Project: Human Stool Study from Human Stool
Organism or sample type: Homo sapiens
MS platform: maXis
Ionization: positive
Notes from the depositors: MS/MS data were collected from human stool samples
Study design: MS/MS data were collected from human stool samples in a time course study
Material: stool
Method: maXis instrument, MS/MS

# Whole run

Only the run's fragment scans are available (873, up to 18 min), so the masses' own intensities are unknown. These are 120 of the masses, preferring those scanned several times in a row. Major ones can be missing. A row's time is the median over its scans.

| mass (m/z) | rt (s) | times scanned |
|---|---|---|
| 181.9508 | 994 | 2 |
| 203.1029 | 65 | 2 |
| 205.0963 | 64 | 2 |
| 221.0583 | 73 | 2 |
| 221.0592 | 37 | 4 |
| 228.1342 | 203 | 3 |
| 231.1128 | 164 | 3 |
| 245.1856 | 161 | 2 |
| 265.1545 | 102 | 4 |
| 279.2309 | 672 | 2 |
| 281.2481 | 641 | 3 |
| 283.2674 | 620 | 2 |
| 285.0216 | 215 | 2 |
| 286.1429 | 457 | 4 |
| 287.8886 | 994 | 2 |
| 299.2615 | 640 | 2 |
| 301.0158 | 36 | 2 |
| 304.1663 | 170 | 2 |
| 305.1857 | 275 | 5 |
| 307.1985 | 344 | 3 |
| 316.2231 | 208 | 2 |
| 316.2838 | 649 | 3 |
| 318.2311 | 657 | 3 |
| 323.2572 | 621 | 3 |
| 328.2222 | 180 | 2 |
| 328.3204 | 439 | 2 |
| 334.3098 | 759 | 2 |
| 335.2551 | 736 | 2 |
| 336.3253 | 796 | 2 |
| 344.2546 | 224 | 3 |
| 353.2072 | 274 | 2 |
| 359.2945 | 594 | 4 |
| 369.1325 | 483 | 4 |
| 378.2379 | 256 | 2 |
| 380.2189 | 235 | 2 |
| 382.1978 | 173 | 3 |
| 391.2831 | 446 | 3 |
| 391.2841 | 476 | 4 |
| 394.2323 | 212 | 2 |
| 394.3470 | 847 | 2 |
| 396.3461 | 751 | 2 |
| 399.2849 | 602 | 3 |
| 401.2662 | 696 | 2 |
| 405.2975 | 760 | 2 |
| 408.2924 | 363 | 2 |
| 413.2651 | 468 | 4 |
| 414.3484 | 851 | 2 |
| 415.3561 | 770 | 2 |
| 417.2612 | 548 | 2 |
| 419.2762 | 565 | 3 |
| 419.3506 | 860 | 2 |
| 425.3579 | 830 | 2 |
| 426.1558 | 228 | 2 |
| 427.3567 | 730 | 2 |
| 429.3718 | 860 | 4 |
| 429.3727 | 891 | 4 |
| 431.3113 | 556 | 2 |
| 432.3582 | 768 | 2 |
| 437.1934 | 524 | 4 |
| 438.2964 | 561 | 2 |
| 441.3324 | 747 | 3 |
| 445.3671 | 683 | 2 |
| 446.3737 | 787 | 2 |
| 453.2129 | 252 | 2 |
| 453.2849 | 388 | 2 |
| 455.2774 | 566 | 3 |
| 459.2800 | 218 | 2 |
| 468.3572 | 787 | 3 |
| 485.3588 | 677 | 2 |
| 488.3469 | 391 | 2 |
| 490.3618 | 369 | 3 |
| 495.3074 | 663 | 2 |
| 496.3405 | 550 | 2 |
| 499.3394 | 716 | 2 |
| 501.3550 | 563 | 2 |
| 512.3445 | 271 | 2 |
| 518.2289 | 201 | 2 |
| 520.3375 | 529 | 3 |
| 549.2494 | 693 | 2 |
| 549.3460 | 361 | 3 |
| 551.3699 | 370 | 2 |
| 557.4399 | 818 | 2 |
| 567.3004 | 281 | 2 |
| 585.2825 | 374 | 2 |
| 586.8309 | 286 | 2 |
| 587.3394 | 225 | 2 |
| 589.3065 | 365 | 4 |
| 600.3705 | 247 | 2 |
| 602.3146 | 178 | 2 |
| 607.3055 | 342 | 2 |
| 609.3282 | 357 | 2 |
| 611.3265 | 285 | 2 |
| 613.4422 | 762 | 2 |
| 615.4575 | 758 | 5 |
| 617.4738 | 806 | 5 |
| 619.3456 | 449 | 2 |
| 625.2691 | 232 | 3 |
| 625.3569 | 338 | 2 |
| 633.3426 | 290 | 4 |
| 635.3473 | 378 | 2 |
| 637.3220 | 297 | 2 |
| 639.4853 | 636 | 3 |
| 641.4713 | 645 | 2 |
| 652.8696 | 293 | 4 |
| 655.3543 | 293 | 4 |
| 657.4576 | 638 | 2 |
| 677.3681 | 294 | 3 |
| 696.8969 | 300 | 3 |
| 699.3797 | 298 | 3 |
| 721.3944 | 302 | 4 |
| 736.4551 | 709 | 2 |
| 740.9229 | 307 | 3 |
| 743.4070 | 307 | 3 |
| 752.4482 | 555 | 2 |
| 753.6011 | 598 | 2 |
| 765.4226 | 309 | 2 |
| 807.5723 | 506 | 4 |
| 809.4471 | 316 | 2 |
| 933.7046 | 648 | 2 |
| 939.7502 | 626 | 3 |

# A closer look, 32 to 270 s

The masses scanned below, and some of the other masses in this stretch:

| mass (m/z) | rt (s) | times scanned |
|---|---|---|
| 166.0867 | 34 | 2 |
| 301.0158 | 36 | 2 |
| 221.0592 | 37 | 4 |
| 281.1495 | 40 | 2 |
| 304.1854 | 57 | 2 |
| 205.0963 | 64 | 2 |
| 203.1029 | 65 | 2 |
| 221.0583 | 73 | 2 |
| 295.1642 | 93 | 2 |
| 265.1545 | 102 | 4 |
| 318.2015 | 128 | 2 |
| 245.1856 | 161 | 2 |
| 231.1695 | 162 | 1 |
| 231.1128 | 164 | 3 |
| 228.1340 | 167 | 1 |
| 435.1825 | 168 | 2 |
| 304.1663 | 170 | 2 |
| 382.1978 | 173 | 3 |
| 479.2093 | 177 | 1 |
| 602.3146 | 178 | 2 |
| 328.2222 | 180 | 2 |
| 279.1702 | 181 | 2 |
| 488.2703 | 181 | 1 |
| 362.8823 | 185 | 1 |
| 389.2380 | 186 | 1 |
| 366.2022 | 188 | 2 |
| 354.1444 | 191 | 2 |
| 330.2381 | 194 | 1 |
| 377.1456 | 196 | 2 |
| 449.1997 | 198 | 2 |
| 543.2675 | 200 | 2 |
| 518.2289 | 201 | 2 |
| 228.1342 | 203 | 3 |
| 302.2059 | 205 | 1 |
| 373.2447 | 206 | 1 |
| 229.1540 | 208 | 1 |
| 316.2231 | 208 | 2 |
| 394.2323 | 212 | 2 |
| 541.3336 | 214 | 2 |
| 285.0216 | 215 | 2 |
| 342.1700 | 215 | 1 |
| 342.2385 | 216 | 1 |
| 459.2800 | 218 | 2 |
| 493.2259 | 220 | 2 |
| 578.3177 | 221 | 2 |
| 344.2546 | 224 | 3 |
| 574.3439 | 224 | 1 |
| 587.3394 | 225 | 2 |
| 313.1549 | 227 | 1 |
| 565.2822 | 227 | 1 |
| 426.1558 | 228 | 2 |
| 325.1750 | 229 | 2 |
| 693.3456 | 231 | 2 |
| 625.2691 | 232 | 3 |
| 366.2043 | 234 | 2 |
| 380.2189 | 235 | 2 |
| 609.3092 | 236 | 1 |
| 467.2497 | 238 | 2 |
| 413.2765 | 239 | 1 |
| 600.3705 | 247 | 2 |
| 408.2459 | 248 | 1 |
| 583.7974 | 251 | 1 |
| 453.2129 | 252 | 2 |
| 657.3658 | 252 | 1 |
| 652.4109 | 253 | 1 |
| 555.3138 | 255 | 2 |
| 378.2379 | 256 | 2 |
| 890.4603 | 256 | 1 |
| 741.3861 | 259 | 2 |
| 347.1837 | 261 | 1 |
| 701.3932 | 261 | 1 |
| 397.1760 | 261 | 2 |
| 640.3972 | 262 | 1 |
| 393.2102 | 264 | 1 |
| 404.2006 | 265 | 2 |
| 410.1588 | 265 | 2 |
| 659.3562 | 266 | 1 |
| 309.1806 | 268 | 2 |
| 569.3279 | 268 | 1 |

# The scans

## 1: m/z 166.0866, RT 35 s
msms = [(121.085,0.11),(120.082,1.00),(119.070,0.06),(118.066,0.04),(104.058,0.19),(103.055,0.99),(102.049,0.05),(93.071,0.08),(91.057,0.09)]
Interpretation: [M+H]+ of C9H11NO2; a weak lead is Phenylalanine, NC(Cc1ccccc1)C(=O)O or something close to it. A better scan would help confirm this.
Chance of each structure for C9H11NO2 [M+H]+: Phenylalanine, NC(Cc1ccccc1)C(=O)O: 0.29; other: 0.71
Fragment ions: 93.071 C7H9+ (C2H3NO2 lost); 103.055 C8H7+ (CH5NO2 lost); 118.066 C8H8N+ (CH4O2 lost); 120.082 C8H10N+ (CH2O2 lost)

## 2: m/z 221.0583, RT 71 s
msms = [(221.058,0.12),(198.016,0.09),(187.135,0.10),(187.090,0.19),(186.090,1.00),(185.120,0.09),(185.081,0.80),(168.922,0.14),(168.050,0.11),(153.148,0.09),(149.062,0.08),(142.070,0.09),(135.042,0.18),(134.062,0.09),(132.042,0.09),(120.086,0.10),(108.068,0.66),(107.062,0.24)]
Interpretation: Best ion formula, uncertain: C10H10ClN4+.
Fragment ions: 107.062 C6H7N2+; 185.081 C10H9N4+ (HCl lost); 221.058 precursor

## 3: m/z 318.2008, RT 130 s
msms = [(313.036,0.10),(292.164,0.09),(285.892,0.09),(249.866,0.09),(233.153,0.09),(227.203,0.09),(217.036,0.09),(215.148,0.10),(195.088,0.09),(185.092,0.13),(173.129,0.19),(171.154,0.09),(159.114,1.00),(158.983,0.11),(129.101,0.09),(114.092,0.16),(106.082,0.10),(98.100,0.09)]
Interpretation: Likely formula C14H27N3O5 ([M+H]+, ion C14H28N3O5+). A better scan would help confirm this.
Chance of each structure for C14H27N3O5 [M+H]+: Ser-Val-Leu, CC(C)CC(NC(=O)C(NC(=O)C(N)CO)C(C)C)C(=O)O: 0.04; Ser-Val-Ile, CCC(C)C(NC(=O)C(NC(=O)C(N)CO)C(C)C)C(=O)O: 0.03; Val-Ser-Ile, CCC(C)C(NC(=O)C(CO)NC(=O)C(N)C(C)C)C(=O)O: 0.03; other: 0.90
Fragment ions: 114.092 C6H12NO+; 159.114 C7H15N2O2+; 173.129 C8H17N2O2+; 185.092 C8H13N2O3+

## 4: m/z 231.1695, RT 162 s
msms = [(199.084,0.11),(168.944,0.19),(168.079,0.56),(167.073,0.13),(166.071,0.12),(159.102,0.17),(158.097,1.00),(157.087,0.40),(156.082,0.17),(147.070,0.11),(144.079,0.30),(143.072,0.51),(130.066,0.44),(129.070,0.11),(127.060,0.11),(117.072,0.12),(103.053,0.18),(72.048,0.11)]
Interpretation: Best ion formula, uncertain: C11H23N2O3+. This spectrum alone may not be enough to confirm it. Much of the strong signal is not assigned to this ion.

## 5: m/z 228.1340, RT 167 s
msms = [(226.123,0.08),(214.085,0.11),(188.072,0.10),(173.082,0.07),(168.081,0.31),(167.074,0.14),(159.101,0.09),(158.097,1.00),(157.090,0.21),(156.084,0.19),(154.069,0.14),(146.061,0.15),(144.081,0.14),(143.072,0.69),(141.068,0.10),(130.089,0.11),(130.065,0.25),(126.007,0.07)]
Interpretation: Unassigned.

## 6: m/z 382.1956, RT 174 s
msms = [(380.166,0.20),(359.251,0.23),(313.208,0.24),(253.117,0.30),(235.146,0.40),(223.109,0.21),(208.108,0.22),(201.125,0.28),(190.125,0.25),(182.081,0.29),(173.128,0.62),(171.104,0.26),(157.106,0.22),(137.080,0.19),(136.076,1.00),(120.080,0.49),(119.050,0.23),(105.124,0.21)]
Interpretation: Likely formula C18H27N3O6 ([M+H]+, ion C18H28N3O6+). A better scan would help confirm this.
Chance of each structure for C18H27N3O6 [M+H]+: Ser-Tyr-Leu, CC(C)CC(NC(=O)C(Cc1ccc(O)cc1)NC(=O)C(N)CO)C(=O)O: 0.06; Ser-Tyr-Ile, CCC(C)C(NC(=O)C(Cc1ccc(O)cc1)NC(=O)C(N)CO)C(=O)O: 0.05; other: 0.89
Fragment ions: 119.050 C8H7O+; 120.080 C8H10N+; 136.076 C8H10NO+; 173.128 C8H17N2O2+; 182.081 C9H12NO3+; 201.125 C9H17N2O3+; 208.108 C10H14N3O2+; 223.109 C11H15N2O3+; 235.146 C13H19N2O2+; 253.117 C12H17N2O4+

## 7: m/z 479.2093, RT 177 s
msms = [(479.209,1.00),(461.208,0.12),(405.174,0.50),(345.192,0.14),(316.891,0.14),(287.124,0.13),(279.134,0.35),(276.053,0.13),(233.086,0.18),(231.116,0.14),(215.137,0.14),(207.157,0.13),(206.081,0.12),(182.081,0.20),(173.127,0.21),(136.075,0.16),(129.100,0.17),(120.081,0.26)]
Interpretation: Low-mass fragments fit 120.081 C8H10N+. Often a marker: 120.081 (phenylalanine immonium); isomers are possible.

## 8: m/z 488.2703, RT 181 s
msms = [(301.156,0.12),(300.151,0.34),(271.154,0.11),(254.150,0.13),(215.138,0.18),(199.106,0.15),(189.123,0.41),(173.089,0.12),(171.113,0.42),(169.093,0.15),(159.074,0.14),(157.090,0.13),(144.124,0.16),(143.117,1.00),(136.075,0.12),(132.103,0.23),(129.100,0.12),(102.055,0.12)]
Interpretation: Low-mass fragments fit 132.103 C6H14NO2+, 102.055 C4H8NO2+.

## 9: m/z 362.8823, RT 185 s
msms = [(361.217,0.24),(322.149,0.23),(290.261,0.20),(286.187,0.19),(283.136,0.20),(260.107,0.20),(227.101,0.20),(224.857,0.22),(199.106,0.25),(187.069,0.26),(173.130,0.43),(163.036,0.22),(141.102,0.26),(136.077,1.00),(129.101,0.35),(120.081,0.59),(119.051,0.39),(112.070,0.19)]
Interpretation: Low-mass fragments fit 136.077 C8H10NO+, 120.081 C8H10N+. Often a marker: 136.077 (tyrosine immonium), 120.081 (phenylalanine immonium); isomers are possible.

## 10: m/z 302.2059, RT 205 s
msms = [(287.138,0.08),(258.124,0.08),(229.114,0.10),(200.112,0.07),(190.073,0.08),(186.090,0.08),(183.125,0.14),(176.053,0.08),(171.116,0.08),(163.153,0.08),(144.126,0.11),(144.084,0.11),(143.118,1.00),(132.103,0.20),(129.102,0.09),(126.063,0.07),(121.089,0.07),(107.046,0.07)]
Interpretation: Best ion formula, uncertain: C14H28N3O4+.
Chance of each structure for C14H27N3O4 [M+H]+: Gly-Ile-Ile, CCC(C)C(NC(=O)C(NC(=O)CN)C(C)CC)C(=O)O: 0.17; Gly-Leu-Ile, CCC(C)C(NC(=O)C(CC(C)C)NC(=O)CN)C(=O)O: 0.10; Gly-Ile-Leu, CCC(C)C(NC(=O)CN)C(=O)NC(CC(C)C)C(=O)O: 0.07; Ala-Val-Ile, CCC(C)C(NC(=O)C(NC(=O)C(C)N)C(C)C)C(=O)O: 0.04; other: 0.62
Fragment ions: 107.046 C2H7N2O3+; 129.102 C6H13N2O+; 132.103 C6H14NO2+; 143.118 C7H15N2O+; 171.116 C13H15+

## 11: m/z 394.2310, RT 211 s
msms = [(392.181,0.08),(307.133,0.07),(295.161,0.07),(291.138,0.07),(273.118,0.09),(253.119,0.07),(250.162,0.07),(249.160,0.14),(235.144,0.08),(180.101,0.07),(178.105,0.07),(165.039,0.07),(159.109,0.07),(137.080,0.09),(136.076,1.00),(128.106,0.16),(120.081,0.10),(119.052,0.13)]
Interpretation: Best ion formula, uncertain: C20H32N3O5+.
Chance of each structure for C20H31N3O5 [M+H]+: Tyr-Leu-Val, CC(C)CC(NC(=O)C(N)Cc1ccc(O)cc1)C(=O)NC(C(=O)O)C(C)C: 0.20; Tyr-Val-Leu, CC(C)CC(NC(=O)C(NC(=O)C(N)Cc1ccc(O)cc1)C(C)C)C(=O)O: 0.15; Tyr-Val-Ile, CCC(C)C(NC(=O)C(NC(=O)C(N)Cc1ccc(O)cc1)C(C)C)C(=O)O: 0.07; Val-Tyr-Ile, CCC(C)C(NC(=O)C(Cc1ccc(O)cc1)NC(=O)C(N)C(C)C)C(=O)O: 0.04; Tyr-Ile-Val, CCC(C)C(NC(=O)C(N)Cc1ccc(O)cc1)C(=O)NC(C(=O)O)C(C)C: 0.04; other: 0.50
Fragment ions: 120.081 C8H10N+; 128.106 C7H14NO+; 136.076 C8H10NO+; 180.101 C10H14NO2+; 235.144 C13H19N2O2+; 249.160 C14H21N2O2+; 253.119 C12H17N2O4+

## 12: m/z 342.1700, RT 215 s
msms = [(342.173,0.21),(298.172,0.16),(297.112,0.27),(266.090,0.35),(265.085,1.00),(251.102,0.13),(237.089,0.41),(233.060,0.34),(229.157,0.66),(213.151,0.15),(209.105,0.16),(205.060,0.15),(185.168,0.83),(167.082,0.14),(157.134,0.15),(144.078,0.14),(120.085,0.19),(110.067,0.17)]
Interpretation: The ion is C20H24NO4+. Much of the strong signal is not assigned to this ion.

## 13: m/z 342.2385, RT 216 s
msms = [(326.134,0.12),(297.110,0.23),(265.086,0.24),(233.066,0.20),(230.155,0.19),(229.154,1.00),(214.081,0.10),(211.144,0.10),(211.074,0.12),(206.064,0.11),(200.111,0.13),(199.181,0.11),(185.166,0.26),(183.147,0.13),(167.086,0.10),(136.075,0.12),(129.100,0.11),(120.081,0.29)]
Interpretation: Likely formula C17H31N3O4 ([M+H]+, ion C17H32N3O4+). A better scan would help confirm this.
Chance of each structure for C17H31N3O4 [M+H]+: diprotin A, CCC(C)C(N)C(=O)N1CCCC1C(=O)NC(C(=O)O)C(C)CC: 0.12; Leu-Pro-Leu, CC(C)CC(N)C(=O)N1CCCC1C(=O)NC(CC(C)C)C(=O)O: 0.05; Leu-Pro-Ile, CCC(C)C(NC(=O)C1CCCN1C(=O)C(N)CC(C)C)C(=O)O: 0.04; other: 0.79
Fragment ions: 120.081 C8H10N+; 136.075 C8H10NO+; 167.086 C13H11+; 185.166 C10H21N2O+; 199.181 C11H23N2O+; 211.144 C11H19N2O2+; 214.081 C8H12N3O4+; 229.154 C11H21N2O3+

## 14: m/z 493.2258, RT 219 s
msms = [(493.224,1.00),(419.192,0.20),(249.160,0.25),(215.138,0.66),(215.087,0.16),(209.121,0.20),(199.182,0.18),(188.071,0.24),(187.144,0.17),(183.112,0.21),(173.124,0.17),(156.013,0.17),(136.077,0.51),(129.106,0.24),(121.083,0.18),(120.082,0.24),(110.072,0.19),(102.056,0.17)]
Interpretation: Low-mass fragments fit 120.082 C8H10N+, 102.056 C4H8NO2+. Often a marker: 120.082 (phenylalanine immonium); isomers are possible.

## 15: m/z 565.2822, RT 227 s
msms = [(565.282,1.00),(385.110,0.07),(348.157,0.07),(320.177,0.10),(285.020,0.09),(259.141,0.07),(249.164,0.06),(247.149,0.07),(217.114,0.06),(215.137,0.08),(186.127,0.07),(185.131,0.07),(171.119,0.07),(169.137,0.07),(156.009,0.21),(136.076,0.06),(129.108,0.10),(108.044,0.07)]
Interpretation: The ion is C24H46NaO13+. This ion alone may not settle the call.

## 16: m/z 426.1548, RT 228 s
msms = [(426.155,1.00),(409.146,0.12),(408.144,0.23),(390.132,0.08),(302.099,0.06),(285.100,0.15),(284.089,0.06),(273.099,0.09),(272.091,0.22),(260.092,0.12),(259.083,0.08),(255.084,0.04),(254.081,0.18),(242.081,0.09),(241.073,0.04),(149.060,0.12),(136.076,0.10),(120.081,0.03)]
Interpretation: Best ion formula, uncertain: C23H24NO7+.
Fragment ions: 120.081 C8H10N+; 136.076 C8H10NO+; 149.060 C9H9O2+; 241.073 C11H13O6+; 242.081 C14H12NO3+; 254.081 C15H12NO3+; 259.083 C11H15O7+; 260.092 C14H14NO4+; 272.091 C15H14NO4+; 273.099 C12H17O7+; 390.132 C23H20NO5+ (2 H2O lost); 408.144 C23H22NO6+ (H2O lost); 426.155 precursor

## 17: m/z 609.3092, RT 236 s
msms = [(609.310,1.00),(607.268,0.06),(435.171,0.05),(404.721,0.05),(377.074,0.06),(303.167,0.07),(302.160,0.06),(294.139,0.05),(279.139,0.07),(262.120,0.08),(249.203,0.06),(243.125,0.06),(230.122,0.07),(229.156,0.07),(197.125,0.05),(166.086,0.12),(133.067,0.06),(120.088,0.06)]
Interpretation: The ion is C26H50NaO14+. This ion alone may not settle the call.

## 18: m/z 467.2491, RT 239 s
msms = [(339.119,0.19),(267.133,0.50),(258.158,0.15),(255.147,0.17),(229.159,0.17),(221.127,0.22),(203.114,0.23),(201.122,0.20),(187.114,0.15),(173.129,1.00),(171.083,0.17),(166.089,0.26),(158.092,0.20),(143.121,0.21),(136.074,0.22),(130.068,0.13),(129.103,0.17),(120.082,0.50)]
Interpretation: Best ion formula, uncertain: C22H35N4O7+.
Fragment ions: 120.082 C8H10N+; 129.103 C6H13N2O+; 158.092 C6H12N3O2+; 173.129 C8H17N2O2+; 203.114 C7H15N4O3+; 221.127 C12H17N2O2+; 229.159 C16H21O+; 267.133 C13H19N2O4+; 339.119 C15H19N2O7+

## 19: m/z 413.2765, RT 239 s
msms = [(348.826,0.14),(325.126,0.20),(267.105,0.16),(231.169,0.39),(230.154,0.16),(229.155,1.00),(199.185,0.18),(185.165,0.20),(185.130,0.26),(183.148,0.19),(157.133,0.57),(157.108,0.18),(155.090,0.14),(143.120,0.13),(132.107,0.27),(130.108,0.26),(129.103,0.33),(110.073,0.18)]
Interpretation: Best ion formula, uncertain: C20H37N4O5+. A better scan would help confirm this.

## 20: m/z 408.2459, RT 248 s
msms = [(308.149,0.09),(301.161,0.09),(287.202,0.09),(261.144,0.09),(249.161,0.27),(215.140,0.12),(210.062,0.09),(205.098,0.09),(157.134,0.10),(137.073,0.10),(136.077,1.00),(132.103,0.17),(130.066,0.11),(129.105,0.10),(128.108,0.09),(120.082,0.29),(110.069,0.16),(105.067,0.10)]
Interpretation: Likely formula C21H33N3O5 ([M+H]+, ion C21H34N3O5+). A better scan would help confirm this.
Chance of each structure for C21H33N3O5 [M+H]+: Tyr-Leu-Leu, CC(C)CC(NC(=O)C(CC(C)C)NC(=O)C(N)Cc1ccc(O)cc1)C(=O)O: 0.18; Neurotensin 11-13, CCC(C)C(NC(=O)C(N)Cc1ccc(O)cc1)C(=O)NC(CC(C)C)C(=O)O: 0.07; Tyr-Ile-Ile, CCC(C)C(NC(=O)C(NC(=O)C(N)Cc1ccc(O)cc1)C(C)CC)C(=O)O: 0.04; CC(C)CC(NC(=O)C(NC(=O)C(N)Cc1ccc(O)cc1)C(C)(C)C)C(=O)O: 0.03; Leu-Tyr-Ile, CCC(C)C(NC(=O)C(Cc1ccc(O)cc1)NC(=O)C(N)CC(C)C)C(=O)O: 0.03; other: 0.65
Fragment ions: 105.067 C3H9N2O2+; 120.082 C8H10N+; 128.108 C7H14NO+; 130.066 C9H8N+; 136.077 C8H10NO+; 157.134 C8H17N2O+; 205.098 C11H13N2O2+; 215.140 C10H19N2O3+; 249.161 C14H21N2O2+; 261.144 C11H21N2O5+; 287.202 C19H27O2+; 308.149 C16H22NO5+

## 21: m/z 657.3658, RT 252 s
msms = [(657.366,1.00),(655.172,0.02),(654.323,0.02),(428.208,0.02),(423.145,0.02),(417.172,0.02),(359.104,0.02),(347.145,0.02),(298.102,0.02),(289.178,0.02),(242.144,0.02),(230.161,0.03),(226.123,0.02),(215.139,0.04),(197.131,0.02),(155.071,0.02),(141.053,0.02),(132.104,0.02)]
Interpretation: Best ion formula, uncertain: C30H57O15+. This ion alone may not settle the call.

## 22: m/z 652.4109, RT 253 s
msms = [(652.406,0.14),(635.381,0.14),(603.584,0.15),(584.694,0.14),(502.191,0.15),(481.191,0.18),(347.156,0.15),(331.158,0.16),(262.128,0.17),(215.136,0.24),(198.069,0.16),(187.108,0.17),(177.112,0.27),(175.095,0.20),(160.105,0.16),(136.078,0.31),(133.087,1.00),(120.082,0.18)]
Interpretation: Tentatively HO-PEG14-OH, OCCOCCOCCOCCOCCOCCOCCOCCOCCOCCOCCOCCOCCOCCO (C28H58O15, [M+NH4]+).

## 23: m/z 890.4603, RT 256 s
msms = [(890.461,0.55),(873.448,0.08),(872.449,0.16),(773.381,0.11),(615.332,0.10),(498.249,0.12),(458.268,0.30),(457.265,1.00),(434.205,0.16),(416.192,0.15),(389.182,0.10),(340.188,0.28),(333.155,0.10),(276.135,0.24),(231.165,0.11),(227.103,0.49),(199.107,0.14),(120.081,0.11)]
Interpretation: Likely formula C41H63N9O13 ([M+H]+, ion C41H64N9O13+).
Fragment ions: 120.081 C8H10N+; 276.135 C14H18N3O3+; 872.449 C41H62N9O12+ (H2O lost); 890.461 precursor

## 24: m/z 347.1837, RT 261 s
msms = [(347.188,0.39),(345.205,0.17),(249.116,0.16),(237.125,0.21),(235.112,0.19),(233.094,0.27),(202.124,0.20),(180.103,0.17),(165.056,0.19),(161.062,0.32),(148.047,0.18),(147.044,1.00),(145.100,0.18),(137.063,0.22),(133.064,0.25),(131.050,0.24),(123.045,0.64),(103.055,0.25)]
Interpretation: Best ion formula, uncertain: C20H27O5+.

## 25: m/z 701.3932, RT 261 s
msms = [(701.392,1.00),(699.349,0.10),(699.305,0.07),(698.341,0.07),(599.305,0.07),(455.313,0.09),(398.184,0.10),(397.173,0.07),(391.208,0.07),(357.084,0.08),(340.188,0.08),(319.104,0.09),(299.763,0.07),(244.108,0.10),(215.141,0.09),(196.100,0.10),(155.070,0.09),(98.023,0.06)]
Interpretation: Best ion formula, uncertain: C30H62NaO16+. This ion alone may not settle the call.

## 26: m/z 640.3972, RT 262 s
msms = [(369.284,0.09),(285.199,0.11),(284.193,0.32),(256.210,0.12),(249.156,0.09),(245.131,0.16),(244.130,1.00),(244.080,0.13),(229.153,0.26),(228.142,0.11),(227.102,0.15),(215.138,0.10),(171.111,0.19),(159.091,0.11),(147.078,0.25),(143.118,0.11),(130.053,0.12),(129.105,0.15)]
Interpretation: Likely formula C30H53N7O8 ([M+H]+, ion C30H54N7O8+). A better scan would help confirm this.
Fragment ions: 143.118 C7H15N2O+; 147.078 C5H11N2O3+; 159.091 C10H11N2+; 215.138 C10H19N2O3+; 227.102 C10H15N2O4+; 249.156 C9H21N4O4+; 284.193 C9H26N5O5+

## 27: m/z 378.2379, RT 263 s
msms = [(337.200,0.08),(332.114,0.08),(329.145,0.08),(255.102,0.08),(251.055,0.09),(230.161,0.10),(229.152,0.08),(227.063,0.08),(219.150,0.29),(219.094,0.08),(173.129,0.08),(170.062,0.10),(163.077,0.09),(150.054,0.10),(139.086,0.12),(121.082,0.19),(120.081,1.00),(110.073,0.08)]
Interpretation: Best ion formula, uncertain: C20H32N3O4+.
Chance of each structure for C20H31N3O4 [M+H]+: Phe-Val-Leu, CC(C)CC(NC(=O)C(NC(=O)C(N)Cc1ccccc1)C(C)C)C(=O)O: 0.05; Phe-Val-Ile, CCC(C)C(NC(=O)C(NC(=O)C(N)Cc1ccccc1)C(C)C)C(=O)O: 0.04; Leu-Phe-Val, CC(C)CC(N)C(=O)NC(Cc1ccccc1)C(=O)NC(C(=O)O)C(C)C: 0.03; other: 0.88
Fragment ions: 120.081 C8H10N+; 139.086 C7H11N2O+; 150.054 C8H8NO2+; 173.129 C8H17N2O2+; 219.150 C13H19N2O+

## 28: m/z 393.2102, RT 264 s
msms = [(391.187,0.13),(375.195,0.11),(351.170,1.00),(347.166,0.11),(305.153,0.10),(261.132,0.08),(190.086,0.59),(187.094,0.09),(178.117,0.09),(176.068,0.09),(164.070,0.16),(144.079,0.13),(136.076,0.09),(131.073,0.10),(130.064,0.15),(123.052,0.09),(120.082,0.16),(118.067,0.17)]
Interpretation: Low-mass fragments fit 120.082 C8H10N+. Often a marker: 120.082 (phenylalanine immonium); isomers are possible.

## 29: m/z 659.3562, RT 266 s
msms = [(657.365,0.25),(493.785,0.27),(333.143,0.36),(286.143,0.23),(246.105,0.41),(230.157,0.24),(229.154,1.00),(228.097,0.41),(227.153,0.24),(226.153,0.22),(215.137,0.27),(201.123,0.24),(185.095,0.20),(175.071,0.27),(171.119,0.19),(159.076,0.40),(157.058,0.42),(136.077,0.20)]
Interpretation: Low-mass fragments fit 136.077 C8H10NO+. Often a marker: 136.077 (tyrosine immonium); isomers are possible.

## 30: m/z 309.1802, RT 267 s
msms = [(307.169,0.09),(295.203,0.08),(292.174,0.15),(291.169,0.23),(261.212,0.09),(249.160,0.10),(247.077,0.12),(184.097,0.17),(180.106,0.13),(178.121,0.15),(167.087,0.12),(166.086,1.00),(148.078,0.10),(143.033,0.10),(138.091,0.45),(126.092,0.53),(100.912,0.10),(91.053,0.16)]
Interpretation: Best ion formula, uncertain: C16H25N2O4+.
Fragment ions: 91.053 C7H7+; 126.092 C7H12NO+; 138.091 C8H12NO+; 143.033 C6H7O4+; 166.086 C9H12NO2+; 184.097 C9H14NO3+; 249.160 C14H21N2O2+ (C2H4O2 lost); 291.169 C16H23N2O3+ (H2O lost)

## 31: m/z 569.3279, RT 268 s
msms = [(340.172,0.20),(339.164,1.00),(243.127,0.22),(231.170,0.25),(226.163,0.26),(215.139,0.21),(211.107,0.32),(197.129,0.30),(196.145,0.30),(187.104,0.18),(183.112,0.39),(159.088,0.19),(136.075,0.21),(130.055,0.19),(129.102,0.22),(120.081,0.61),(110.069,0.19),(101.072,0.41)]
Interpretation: Low-mass fragments fit 120.081 C8H10N+, 101.072 C4H9N2O+. Often a marker: 120.081 (phenylalanine immonium); isomers are possible.

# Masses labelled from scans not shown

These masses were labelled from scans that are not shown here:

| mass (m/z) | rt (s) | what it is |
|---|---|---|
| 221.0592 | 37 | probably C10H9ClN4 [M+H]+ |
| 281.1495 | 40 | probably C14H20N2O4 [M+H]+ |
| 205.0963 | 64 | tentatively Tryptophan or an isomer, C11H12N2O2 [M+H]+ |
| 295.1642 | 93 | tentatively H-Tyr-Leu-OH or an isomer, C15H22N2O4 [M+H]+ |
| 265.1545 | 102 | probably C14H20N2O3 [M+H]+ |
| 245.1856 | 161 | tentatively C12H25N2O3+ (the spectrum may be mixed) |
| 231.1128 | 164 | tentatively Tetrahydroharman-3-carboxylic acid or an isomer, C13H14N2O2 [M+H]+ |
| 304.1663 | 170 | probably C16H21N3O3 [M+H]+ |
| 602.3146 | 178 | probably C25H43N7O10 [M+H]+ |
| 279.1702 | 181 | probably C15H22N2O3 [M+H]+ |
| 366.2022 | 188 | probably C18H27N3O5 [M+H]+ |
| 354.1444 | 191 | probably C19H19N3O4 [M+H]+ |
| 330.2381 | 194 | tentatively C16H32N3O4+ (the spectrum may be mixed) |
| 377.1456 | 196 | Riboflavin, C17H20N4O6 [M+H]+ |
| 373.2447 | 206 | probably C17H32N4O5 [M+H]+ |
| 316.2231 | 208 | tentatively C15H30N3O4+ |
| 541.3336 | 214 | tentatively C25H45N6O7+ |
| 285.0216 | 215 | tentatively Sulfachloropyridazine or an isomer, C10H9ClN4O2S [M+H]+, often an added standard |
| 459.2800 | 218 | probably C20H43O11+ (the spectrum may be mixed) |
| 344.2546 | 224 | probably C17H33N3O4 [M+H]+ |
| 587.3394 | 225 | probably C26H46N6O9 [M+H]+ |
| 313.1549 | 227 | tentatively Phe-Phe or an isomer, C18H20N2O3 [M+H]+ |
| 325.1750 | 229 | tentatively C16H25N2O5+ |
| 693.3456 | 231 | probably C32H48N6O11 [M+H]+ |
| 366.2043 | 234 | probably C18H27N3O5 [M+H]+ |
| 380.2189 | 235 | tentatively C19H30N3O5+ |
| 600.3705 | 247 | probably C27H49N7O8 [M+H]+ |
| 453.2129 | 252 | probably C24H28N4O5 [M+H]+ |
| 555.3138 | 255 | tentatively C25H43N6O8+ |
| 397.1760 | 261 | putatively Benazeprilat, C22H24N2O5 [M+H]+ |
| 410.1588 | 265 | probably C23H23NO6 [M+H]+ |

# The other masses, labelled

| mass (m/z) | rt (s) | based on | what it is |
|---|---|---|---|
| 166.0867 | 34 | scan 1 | tentatively Phenylalanine or an isomer, C9H11NO2 [M+H]+ |
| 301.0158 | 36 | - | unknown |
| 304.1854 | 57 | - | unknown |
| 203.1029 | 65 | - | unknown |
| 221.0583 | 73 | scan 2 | tentatively C10H10ClN4+ |
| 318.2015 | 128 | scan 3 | probably C14H27N3O5 [M+H]+ |
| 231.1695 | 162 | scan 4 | tentatively C11H23N2O3+ (the spectrum may be mixed) |
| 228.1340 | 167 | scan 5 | unknown |
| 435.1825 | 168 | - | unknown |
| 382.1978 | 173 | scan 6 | probably C18H27N3O6 [M+H]+ |
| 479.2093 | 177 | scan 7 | unknown |
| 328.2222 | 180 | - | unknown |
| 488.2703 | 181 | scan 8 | unknown |
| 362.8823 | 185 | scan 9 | unknown |
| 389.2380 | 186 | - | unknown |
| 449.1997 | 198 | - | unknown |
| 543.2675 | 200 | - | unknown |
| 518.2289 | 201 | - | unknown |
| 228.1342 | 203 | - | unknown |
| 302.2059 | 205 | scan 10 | tentatively C14H28N3O4+ |
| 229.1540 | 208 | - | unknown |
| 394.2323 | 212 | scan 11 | tentatively C20H32N3O5+ |
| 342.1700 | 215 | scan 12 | probably C20H24NO4+ (the spectrum may be mixed) |
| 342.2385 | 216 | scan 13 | probably C17H31N3O4 [M+H]+ |
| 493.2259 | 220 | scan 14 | unknown |
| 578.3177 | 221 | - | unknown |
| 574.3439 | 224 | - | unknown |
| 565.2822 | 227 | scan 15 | probably C24H46NaO13+, in a PEG-type series, so probably a contaminant |
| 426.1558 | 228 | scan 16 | tentatively C23H24NO7+ |
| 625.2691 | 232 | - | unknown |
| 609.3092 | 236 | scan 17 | probably C26H50NaO14+, in a PEG-type series, so probably a contaminant |
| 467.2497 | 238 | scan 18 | tentatively C22H35N4O7+ |
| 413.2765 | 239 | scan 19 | tentatively C20H37N4O5+ |
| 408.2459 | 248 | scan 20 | probably C21H33N3O5 [M+H]+ |
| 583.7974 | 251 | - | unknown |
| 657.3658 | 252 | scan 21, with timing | tentatively C30H57O15+, though it may just be [M+Na]+ of the molecule that gives 652.4109 (tentatively HO-PEG14-OH), usually a lab contaminant |
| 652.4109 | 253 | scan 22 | tentatively HO-PEG14-OH, C28H58O15 [M+NH4]+, usually a lab contaminant |
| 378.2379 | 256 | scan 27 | tentatively C20H32N3O4+ |
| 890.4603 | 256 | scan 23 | probably C41H63N9O13 [M+H]+ |
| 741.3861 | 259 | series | likely a PEG-type polymer or detergent, in a series 44.026 Da apart in neutral mass |
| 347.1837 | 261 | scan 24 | tentatively C20H27O5+ |
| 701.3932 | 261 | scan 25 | tentatively C30H62NaO16+ |
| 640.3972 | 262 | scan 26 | probably C30H53N7O8 [M+H]+ |
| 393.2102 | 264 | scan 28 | unknown |
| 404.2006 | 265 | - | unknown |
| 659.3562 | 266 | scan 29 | unknown |
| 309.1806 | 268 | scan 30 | tentatively C16H25N2O4+ |
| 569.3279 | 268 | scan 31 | unknown |